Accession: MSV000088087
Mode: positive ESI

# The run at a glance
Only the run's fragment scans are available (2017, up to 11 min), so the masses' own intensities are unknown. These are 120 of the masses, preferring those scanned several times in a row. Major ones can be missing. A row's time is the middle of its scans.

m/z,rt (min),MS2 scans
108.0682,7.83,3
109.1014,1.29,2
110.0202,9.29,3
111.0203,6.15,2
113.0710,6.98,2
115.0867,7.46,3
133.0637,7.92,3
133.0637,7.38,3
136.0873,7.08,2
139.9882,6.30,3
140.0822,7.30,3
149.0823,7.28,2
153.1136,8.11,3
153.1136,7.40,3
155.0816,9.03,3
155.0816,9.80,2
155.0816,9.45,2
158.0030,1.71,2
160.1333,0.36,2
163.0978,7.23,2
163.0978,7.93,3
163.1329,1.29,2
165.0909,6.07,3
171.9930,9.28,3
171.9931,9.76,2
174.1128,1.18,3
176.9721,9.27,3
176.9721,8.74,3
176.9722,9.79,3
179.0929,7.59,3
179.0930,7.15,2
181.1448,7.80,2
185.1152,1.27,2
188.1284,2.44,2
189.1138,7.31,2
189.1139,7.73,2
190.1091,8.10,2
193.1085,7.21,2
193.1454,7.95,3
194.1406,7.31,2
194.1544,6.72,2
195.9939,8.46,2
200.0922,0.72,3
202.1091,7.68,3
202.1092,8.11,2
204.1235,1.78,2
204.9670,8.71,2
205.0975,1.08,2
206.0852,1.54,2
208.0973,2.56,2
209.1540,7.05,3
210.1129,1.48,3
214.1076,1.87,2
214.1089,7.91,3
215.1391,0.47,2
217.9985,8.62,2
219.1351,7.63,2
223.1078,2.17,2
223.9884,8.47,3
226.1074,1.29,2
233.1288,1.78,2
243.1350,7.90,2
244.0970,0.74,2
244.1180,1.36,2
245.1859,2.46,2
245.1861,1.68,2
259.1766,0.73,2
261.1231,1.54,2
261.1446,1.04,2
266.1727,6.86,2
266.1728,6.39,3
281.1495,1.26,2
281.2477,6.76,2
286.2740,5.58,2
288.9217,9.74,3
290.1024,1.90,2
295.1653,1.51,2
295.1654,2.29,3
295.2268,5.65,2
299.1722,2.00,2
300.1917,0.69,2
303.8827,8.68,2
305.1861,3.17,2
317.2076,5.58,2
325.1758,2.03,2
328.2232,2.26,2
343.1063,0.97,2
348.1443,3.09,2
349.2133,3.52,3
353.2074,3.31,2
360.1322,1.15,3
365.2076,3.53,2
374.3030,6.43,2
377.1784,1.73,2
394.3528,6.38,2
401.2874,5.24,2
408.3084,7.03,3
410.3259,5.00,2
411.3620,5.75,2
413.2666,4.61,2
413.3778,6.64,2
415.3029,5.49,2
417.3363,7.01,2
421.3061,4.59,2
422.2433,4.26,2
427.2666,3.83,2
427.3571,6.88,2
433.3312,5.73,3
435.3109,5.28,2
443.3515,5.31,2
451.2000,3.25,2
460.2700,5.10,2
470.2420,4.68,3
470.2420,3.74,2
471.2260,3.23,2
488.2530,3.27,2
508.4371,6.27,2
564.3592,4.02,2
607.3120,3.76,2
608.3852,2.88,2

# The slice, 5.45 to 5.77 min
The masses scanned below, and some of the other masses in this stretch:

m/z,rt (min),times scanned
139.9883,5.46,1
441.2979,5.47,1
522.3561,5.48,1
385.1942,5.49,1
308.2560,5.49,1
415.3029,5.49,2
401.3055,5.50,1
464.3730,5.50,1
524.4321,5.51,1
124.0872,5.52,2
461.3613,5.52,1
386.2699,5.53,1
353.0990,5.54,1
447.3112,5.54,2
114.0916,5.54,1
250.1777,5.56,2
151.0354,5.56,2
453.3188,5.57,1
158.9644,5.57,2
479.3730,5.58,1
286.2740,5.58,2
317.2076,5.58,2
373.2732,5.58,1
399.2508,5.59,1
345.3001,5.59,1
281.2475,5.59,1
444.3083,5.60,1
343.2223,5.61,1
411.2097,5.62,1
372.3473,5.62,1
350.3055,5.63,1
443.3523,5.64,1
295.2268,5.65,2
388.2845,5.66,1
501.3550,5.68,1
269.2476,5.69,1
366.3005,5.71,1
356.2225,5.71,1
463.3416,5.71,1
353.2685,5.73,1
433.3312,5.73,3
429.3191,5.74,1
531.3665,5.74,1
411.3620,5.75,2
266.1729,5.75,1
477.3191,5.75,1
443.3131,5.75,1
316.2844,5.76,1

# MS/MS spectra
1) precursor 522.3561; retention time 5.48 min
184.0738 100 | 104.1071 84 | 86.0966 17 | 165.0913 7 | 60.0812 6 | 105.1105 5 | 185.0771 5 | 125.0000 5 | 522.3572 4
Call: lysophosphatidylcholine; LPC 18:1; C26H52NO7P; [M+H]+.
Fragment ions:
  60.0812 C3H10N+
  86.0966 C5H12N+
  104.1071 C5H14NO+
  125.0000 C2H6O4P+
  165.0913 C10H13O2+
  184.0738 C5H15NO4P+
  522.3572 C26H53NO7P+ (precursor)

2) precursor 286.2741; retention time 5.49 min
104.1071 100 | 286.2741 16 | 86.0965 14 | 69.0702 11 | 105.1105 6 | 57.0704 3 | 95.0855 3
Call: Level 3: related to the [M+H]+ ion of Lauric isopropanolamide, CCCCCCCCCCCC(=O)NCC(C)O, with +C2H4 (+28.0313 Da). 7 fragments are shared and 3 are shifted. That gives C17H35NO2 ([M+H]+). Reads as C2H4 more (chain two carbons longer, or two methyls). Treat the relationship as a lead only.
Fragment ions:
  57.0704 C4H9+
  69.0702 C5H9+
  86.0965 C5H12N+
  95.0855 C7H11+
  104.1071 C5H14NO+
  286.2741 C17H36NO2+ (precursor)

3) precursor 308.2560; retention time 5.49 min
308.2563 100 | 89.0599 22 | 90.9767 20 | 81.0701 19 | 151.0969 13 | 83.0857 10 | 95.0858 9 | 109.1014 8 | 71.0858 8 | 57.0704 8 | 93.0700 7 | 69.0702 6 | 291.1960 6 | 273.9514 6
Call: C17H35NNaO2+; most likely C17H35NO2 as [M+Na]+. No structure assigned. (p = 0.91). Likely class: Fatty Acyls. Another ion of the same compound would help confirm this.
Fragment ions:
  57.0704 C4H9+
  69.0702 C5H9+
  71.0858 C5H11+
  81.0701 C6H9+
  83.0857 C6H11+
  93.0700 C7H9+
  95.0858 C7H11+
  109.1014 C8H13+
  308.2563 C17H35NNaO2+ (precursor)

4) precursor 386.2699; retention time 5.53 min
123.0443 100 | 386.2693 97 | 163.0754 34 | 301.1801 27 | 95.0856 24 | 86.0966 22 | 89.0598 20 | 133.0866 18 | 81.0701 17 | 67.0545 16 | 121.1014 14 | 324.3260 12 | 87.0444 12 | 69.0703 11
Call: Low-mass fragments fit 133.0866 C6H13O3+, 123.0443 C7H7O2+, 121.1014 C9H13+, 95.0856 C7H11+, 89.0598 C4H9O2+, 87.0444 C4H7O2+, 86.0966 C5H12N+, 81.0701 C6H9+, 69.0703 C5H9+, 67.0545 C5H7+.

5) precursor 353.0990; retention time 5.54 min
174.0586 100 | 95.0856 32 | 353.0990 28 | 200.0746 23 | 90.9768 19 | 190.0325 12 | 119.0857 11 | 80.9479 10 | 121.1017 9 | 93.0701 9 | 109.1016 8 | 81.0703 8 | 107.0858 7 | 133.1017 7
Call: Best ion formula, uncertain: C16H21N2O3S2+. (p = 0.55).
Fragment ions:
  81.0703 C6H9+
  93.0701 C7H9+
  95.0856 C7H11+
  107.0858 C8H11+
  109.1016 C8H13+
  119.0857 C9H11+
  121.1017 C9H13+
  133.1017 C10H13+
  174.0586 C7H12NO2S+
  190.0325 C10H8NOS+
  200.0746 C9H14NO2S+
  353.0990 C16H21N2O3S2+ (precursor)
Ranked candidates for C16H20N2O3S2 [M+H]+:
  CCOC(=O)C1CSC(C2CSC(c3ccccc3O)=N2)N1C, p=0.14
  none of these, p=0.86

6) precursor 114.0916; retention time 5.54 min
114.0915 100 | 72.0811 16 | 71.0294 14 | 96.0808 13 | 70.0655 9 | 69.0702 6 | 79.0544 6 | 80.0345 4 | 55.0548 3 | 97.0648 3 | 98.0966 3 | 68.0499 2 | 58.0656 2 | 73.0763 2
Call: Ion formula C6H12NO+; adduct and structure open. (p = 1.00).
Fragment ions:
  55.0548 C4H7+ (loss of C2H5NO)
  58.0656 C3H8N+ (loss of C3H4O)
  68.0499 C4H6N+ (loss of C2H6O)
  69.0702 C5H9+ (loss of CH3NO)
  70.0655 C4H8N+ (loss of C2H4O)
  72.0811 C4H10N+ (loss of C2H2O)
  79.0544 C6H7+ (loss of H2O + NH3)
  96.0808 C6H10N+ (loss of H2O)
  97.0648 C6H9O+ (loss of NH3)
  114.0915 C6H12NO+ (precursor)

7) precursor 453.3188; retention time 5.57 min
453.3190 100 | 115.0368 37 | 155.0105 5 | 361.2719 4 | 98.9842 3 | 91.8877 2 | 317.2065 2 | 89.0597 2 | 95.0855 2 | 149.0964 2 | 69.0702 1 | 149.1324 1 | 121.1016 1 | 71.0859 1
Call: Best ion formula, uncertain: C24H46NaO6+. (p = 0.78).
Fragment ions:
  95.0855 C7H11+
  115.0368 C3H8NaO3+
  149.0964 C10H13O+
  361.2719 C21H38NaO3+ (loss of C3H8O3)
  453.3190 C24H46NaO6+ (precursor)

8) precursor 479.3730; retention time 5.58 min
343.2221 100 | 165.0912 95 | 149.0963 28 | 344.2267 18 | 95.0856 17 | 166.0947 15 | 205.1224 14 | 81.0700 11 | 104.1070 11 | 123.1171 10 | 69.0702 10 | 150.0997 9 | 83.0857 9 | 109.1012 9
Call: C29H51O5+; most likely C29H50O5 as [M+H]+. No structure assigned. (p = 0.94). Likely class: Prenol lipids.
Fragment ions:
  69.0702 C5H9+
  81.0700 C6H9+
  83.0857 C6H11+
  95.0856 C7H11+
  109.1012 C8H13+
  123.1171 C9H15+
  149.0963 C10H13O+
  165.0912 C10H13O2+
  205.1224 C13H17O2+
Ranked candidates for C29H50O5 [M+H]+:
  Cc1c(C)c2c(c(C)c1O)CCC(C)(CCCC(C)CCCC(C)(O)CCC(O)C(C)(C)O)O2, p=0.28
  Cc1c(C)c2c(c(C)c1O)CCC(C)(CCCC(CO)CCCC(CO)CCCC(C)CO)O2, p=0.08
  CCC(O)C(O)CCC(C)(O)CCCC(C)CCCC1(C)CCc2c(C)c(O)c(C)c(C)c2O1, p=0.07
  none of these, p=0.57

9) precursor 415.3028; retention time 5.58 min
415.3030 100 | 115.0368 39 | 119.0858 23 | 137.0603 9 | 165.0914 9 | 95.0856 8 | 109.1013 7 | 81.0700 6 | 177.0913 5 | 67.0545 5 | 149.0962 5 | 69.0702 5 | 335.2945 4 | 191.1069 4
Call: Low-mass fragments fit 165.0914 C10H13O2+, 149.0962 C10H13O+, 137.0603 C8H9O2+, 119.0858 C9H11+, 109.1013 C8H13+, 95.0856 C7H11+, 81.0700 C6H9+, 69.0702 C5H9+, 67.0545 C5H7+.

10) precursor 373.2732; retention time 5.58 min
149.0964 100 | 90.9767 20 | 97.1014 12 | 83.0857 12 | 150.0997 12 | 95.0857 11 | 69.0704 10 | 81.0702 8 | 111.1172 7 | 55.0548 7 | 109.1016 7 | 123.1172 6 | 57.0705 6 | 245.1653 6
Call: Best ion formula, uncertain: C24H37O3+. (p = 0.61).
Fragment ions:
  55.0548 C4H7+
  57.0705 C4H9+
  69.0704 C5H9+
  81.0702 C6H9+
  83.0857 C6H11+
  95.0857 C7H11+
  97.1014 C7H13+
  109.1016 C8H13+
  111.1172 C8H15+
  123.1172 C9H15+
  149.0964 C10H13O+

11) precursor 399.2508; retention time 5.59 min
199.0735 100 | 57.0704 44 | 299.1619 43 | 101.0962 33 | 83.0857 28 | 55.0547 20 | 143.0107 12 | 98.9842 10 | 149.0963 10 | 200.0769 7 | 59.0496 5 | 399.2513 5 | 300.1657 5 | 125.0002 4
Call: Tri(butoxyethyl)phosphate, CCCCOCCOP(=O)(OCCOCCCC)OCCOCCCC; C18H39O7P, [M+H]+. No standard was run. (p = 0.96). Likely class: Organic phosphoric acids and derivatives.
Fragment ions:
  55.0547 C4H7+
  57.0704 C4H9+ (*CCCC)
  59.0496 C3H7O+
  83.0857 C6H11+
  98.9842 H4O4P+
  101.0962 C6H13O+ (*CCOCCCC)
  125.0002 C2H6O4P+
  143.0107 C2H8O5P+
  149.0963 C10H13O+
  199.0735 C6H16O5P+
  299.1619 C12H28O6P+ (*OP(=O)(OCCOCCCC)OCCOCCCC)
  399.2513 C18H40O7P+ (precursor)
Ranked candidates for C18H39O7P [M+H]+:
  Tri(butoxyethyl)phosphate, CCCCOCCOP(=O)(OCCOCCCC)OCCOCCCC, p=0.96
  none of these, p=0.04

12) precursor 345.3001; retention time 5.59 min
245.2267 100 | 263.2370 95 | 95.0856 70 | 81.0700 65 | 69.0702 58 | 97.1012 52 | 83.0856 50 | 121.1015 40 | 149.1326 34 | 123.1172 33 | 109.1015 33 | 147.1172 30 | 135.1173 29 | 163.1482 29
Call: C20H41O4+; most likely C20H40O4 as [M+H]+. No structure assigned. (p = 0.99). Likely class: Fatty Acyls.
Fragment ions:
  69.0702 C5H9+
  81.0700 C6H9+
  83.0856 C6H11+
  95.0856 C7H11+
  97.1012 C7H13+
  109.1015 C8H13+
  121.1015 C9H13+
  123.1172 C9H15+
  135.1173 C10H15+
  147.1172 C11H15+
  149.1326 C11H17+
  163.1482 C12H19+
  245.2267 C18H29+
  263.2370 C18H31O+
Ranked candidates for C20H40O4 [M+H]+:
  ethyl 10,18-dihydroxyoctadecanoate, CCOC(=O)CCCCCCCCC(O)CCCCCCCCO, p=0.09
  ethyl 9,18-dihydroxyoctadecanoate, CCOC(=O)CCCCCCCC(O)CCCCCCCCCO, p=0.07
  none of these, p=0.84

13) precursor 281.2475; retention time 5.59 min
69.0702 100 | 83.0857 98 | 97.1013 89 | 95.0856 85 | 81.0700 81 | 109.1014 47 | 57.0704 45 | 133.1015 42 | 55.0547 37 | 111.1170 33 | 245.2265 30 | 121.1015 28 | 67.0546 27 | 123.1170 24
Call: Ion formula C18H33O2+; adduct and structure open. (p = 1.00). Likely class: Fatty Acyls.
Fragment ions:
  55.0547 C4H7+
  57.0704 C4H9+
  67.0546 C5H7+
  69.0702 C5H9+
  81.0700 C6H9+
  83.0857 C6H11+
  95.0856 C7H11+
  97.1013 C7H13+
  109.1014 C8H13+
  111.1170 C8H15+
  121.1015 C9H13+
  123.1170 C9H15+
  133.1015 C10H13+
  245.2265 C18H29+ (loss of 2 H2O)

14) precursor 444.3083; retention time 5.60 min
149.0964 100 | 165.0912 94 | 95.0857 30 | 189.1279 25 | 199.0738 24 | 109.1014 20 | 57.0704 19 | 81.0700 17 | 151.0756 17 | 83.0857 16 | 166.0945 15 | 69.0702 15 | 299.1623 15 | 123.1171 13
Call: C20H47NO7P+; most likely C20H43O7P as [M+NH4]+. No structure assigned. A better scan would help confirm this. (p = 0.82).
Fragment ions:
  57.0704 C4H9+
  69.0702 C5H9+
  81.0700 C6H9+
  83.0857 C6H11+
  95.0857 C7H11+
  109.1014 C8H13+
  123.1171 C9H15+
  149.0964 C10H13O+
  151.0756 C9H11O2+
  165.0912 C10H13O2+
  189.1279 C13H17O+
  199.0738 C6H16O5P+
  299.1623 C12H28O6P+

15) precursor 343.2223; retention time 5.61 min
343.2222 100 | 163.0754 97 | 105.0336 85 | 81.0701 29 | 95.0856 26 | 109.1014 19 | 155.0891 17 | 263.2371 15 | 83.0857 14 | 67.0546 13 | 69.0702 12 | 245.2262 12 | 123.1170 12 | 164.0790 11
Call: Low-mass fragments fit 123.1170 C9H15+, 109.1014 C8H13+, 95.0856 C7H11+, 83.0857 C6H11+, 81.0701 C6H9+, 69.0702 C5H9+, 67.0546 C5H7+. Formula candidates: C17H31N2O5+, score 0.24.

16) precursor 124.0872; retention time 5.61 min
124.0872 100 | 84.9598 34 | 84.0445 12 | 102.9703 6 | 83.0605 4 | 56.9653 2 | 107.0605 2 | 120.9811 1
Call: Best ion formula, uncertain: C6H10N3+. The call may need more than this one scan.

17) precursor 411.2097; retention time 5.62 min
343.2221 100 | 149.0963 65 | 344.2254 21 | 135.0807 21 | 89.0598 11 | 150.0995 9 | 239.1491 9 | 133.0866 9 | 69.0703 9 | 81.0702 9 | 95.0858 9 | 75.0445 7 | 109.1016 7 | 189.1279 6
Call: Low-mass fragments fit 149.0963 C10H13O+, 135.0807 C9H11O+, 133.0866 C6H13O3+, 109.1016 C8H13+, 95.0858 C7H11+, 89.0598 C4H9O2+, 81.0702 C6H9+, 75.0445 C3H7O2+, 69.0703 C5H9+.

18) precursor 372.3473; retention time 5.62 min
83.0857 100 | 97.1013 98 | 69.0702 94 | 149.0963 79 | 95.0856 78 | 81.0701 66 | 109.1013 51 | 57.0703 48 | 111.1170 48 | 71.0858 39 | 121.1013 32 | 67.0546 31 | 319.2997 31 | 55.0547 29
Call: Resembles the [M+H]+ spectrum of FA 22:1 amide (m/z 338.3417); the precursor differs by +H2O2. (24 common, 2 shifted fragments) That gives C22H45NO3 ([M+H]+). The scaffold is a hypothesis.
Fragment ions:
  55.0547 C4H7+
  57.0703 C4H9+
  67.0546 C5H7+
  69.0702 C5H9+
  71.0858 C5H11+
  81.0701 C6H9+
  83.0857 C6H11+
  95.0856 C7H11+
  97.1013 C7H13+
  109.1013 C8H13+
  111.1170 C8H15+
  121.1013 C9H13+

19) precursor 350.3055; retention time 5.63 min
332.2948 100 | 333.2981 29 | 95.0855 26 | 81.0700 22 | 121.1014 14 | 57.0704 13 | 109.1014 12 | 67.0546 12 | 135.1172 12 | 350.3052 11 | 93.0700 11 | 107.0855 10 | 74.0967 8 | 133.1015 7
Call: Ion formula C22H40NO2+; adduct and structure open. (p = 1.00).
Fragment ions:
  57.0704 C4H9+
  67.0546 C5H7+
  74.0967 C4H12N+
  81.0700 C6H9+
  93.0700 C7H9+
  95.0855 C7H11+
  107.0855 C8H11+
  109.1014 C8H13+
  121.1014 C9H13+
  133.1015 C10H13+
  135.1172 C10H15+
  332.2948 C22H38NO+ (loss of H2O)
  350.3052 C22H40NO2+ (precursor)

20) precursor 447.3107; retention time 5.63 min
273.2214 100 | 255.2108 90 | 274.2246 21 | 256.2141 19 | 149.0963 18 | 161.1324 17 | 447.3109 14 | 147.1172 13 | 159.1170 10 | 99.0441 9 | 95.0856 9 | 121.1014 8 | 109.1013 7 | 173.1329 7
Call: Ion formula C27H43O5+; adduct and structure open. (p = 1.00).
Fragment ions:
  95.0856 C7H11+
  99.0441 C5H7O2+
  109.1013 C8H13+
  121.1014 C9H13+
  147.1172 C11H15+
  149.0963 C10H13O+
  159.1170 C12H15+
  161.1324 C12H17+
  173.1329 C13H17+
  255.2108 C19H27+
  273.2214 C19H29O+
  447.3109 C27H43O5+ (precursor)

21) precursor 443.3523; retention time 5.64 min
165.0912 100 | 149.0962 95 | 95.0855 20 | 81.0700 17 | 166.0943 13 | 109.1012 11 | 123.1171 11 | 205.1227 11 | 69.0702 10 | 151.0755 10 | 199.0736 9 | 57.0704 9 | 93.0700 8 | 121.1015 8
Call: Appears at about the same time as scan 8, and together they fit one molecule, C29H50O5, as [M+H]+ there and [M+H-2H2O]+ here. So this ion is probably C29H47O3+.
Fragment ions:
  57.0704 C4H9+
  69.0702 C5H9+
  81.0700 C6H9+
  93.0700 C7H9+
  95.0855 C7H11+
  109.1012 C8H13+
  121.1015 C9H13+
  123.1171 C9H15+
  149.0962 C10H13O+
  151.0755 C9H11O2+
  165.0912 C10H13O2+
  205.1227 C13H17O2+
Ranked candidates:
  13'-carboxy-alpha-tocopherol, Cc1c(C)c2c(c(C)c1O)CCC(C)(CCCC(C)CCCC(C)CCCC(C)C(=O)O)O2 as [M+H-H2O]+, p=0.14
  CC(C)=CCCC(C)=CCCC(C)=CCCC(C)(O)CCc1c(C)c(O)c(C)c(C)c1O as [M+H]+, p=0.13
  none of these, p=0.73

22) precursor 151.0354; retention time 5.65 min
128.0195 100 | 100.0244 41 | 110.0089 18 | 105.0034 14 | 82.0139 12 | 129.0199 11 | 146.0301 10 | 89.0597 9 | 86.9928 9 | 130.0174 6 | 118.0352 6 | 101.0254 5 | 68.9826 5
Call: Reads as magnesium adduct ion (MgC5H7N2O2+). (p = 0.79)

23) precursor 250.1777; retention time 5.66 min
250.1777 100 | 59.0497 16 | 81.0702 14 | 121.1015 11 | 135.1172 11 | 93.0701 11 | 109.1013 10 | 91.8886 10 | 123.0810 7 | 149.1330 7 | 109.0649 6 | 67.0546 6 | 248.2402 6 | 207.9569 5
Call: Ion formula C13H25NNaO2+; adduct and structure open. Another ion of the same compound would help confirm this. (p = 0.98).
Fragment ions:
  59.0497 C3H7O+
  67.0546 C5H7+
  81.0702 C6H9+
  93.0701 C7H9+
  109.0649 C7H9O+
  109.1013 C8H13+
  121.1015 C9H13+
  123.0810 C8H11O+
  135.1172 C10H15+
  149.1330 C11H17+
  250.1777 C13H25NNaO2+ (precursor)

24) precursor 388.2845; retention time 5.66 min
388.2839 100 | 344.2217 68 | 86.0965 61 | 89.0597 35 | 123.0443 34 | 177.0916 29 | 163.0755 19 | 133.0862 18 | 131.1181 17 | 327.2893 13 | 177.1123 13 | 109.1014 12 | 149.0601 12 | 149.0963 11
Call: Best ion formula, uncertain: C24H38NO3+. (p = 0.87).
Fragment ions:
  86.0965 C5H12N+
  109.1014 C8H13+
  123.0443 C7H7O2+
  149.0601 C9H9O2+
  149.0963 C10H13O+
  163.0755 C10H11O2+
  177.0916 C11H13O2+
  344.2217 C21H30NO3+ (loss of C3H8)
  388.2839 C24H38NO3+ (precursor)

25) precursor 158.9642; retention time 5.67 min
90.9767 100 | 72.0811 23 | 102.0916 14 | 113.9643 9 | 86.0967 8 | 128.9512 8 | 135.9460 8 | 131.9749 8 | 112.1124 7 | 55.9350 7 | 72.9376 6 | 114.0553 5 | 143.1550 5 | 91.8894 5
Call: No confident match or formula.

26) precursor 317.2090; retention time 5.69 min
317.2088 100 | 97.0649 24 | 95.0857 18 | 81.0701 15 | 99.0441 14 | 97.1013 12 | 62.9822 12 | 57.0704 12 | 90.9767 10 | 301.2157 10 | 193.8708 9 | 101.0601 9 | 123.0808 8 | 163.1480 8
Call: C18H30NaO3+; most likely C18H30O3 as [M+Na]+. No structure assigned. A better scan would help confirm this. (p = 0.82).
Fragment ions:
  57.0704 C4H9+
  81.0701 C6H9+
  95.0857 C7H11+
  97.0649 C6H9O+
  97.1013 C7H13+
  99.0441 C5H7O2+
  101.0601 C5H9O2+
  123.0808 C8H11O+
  163.1480 C12H19+
  317.2088 C18H30NaO3+ (precursor)

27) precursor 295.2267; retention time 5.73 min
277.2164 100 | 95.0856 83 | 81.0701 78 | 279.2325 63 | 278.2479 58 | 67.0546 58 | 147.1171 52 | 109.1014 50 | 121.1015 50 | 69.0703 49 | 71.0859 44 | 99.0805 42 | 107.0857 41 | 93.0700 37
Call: Appears at about the same time as scan 26, and together they fit one molecule, C18H30O3, as [M+Na]+ there and [M+H]+ here. So this ion is probably C18H31O3+.
Fragment ions:
  67.0546 C5H7+
  69.0703 C5H9+
  71.0859 C5H11+
  81.0701 C6H9+
  93.0700 C7H9+
  95.0856 C7H11+
  99.0805 C6H11O+
  107.0857 C8H11+
  109.1014 C8H13+
  121.1015 C9H13+
  147.1171 C11H15+
  277.2164 C18H29O2+ (loss of H2O)

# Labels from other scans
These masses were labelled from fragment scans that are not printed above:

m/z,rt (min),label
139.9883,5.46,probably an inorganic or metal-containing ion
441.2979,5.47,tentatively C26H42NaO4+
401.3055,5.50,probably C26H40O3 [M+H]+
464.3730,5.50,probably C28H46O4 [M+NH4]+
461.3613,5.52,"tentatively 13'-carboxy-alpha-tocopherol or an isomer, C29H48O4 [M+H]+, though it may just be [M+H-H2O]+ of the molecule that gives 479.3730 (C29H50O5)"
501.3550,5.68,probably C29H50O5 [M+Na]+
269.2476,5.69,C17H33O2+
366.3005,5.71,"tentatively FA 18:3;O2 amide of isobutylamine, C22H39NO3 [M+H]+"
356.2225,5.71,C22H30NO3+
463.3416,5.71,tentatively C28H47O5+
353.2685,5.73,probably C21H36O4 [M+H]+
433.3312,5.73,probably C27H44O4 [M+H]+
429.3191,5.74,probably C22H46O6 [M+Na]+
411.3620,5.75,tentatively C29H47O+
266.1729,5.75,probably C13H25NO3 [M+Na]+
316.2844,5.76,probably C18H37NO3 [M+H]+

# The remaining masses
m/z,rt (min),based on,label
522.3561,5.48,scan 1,"LPC 18:1, C26H52NO7P [M+H]+"
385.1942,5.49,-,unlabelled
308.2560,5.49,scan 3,probably C17H35NO2 [M+Na]+
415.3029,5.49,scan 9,unlabelled
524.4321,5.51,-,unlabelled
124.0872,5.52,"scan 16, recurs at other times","tentatively C6H10N3+ (perhaps background, or a peak's tail)"
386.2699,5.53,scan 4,unlabelled
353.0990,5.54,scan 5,tentatively C16H21N2O3S2+
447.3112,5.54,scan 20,C27H43O5+
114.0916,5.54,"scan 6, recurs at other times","C6H12NO+ (perhaps background, or a peak's tail)"
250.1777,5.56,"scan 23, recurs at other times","probably C13H25NNaO2+ (perhaps background, or a peak's tail)"
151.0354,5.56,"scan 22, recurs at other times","probably a magnesium adduct ion (perhaps background, or a peak's tail)"
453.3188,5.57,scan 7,tentatively C24H46NaO6+
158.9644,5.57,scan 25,unlabelled
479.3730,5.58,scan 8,probably C29H50O5 [M+H]+
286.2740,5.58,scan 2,probably C17H35NO2 [M+H]+
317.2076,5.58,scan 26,probably C18H30O3 [M+Na]+
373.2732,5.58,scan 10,tentatively C24H37O3+
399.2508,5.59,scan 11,"Tri(butoxyethyl)phosphate, C18H39O7P [M+H]+, usually a lab contaminant"
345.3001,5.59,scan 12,probably C20H40O4 [M+H]+
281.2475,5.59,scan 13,C18H33O2+
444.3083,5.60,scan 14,probably C20H43O7P [M+NH4]+
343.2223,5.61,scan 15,unlabelled
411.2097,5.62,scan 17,unlabelled
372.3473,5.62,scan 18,probably C22H45NO3 [M+H]+
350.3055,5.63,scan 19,C22H40NO2+
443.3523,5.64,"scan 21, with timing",probably [M+H-2H2O]+ of the molecule that gives 479.3730 (C29H50O5)
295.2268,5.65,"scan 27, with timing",probably [M+H]+ of the molecule that gives 317.2076 (C18H30O3)
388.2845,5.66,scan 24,tentatively C24H38NO3+
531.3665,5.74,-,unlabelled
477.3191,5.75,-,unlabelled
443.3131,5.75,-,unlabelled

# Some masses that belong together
- At 5.58 min, 2 masses probably come from one molecule, C29H50O5: 479.3730 [M+H]+ and 443.3523 [M+H-2H2O]+.
- At 5.58 min, 2 masses probably come from one molecule, C18H30O3: 317.2076 [M+Na]+ and 295.2268 [M+H]+.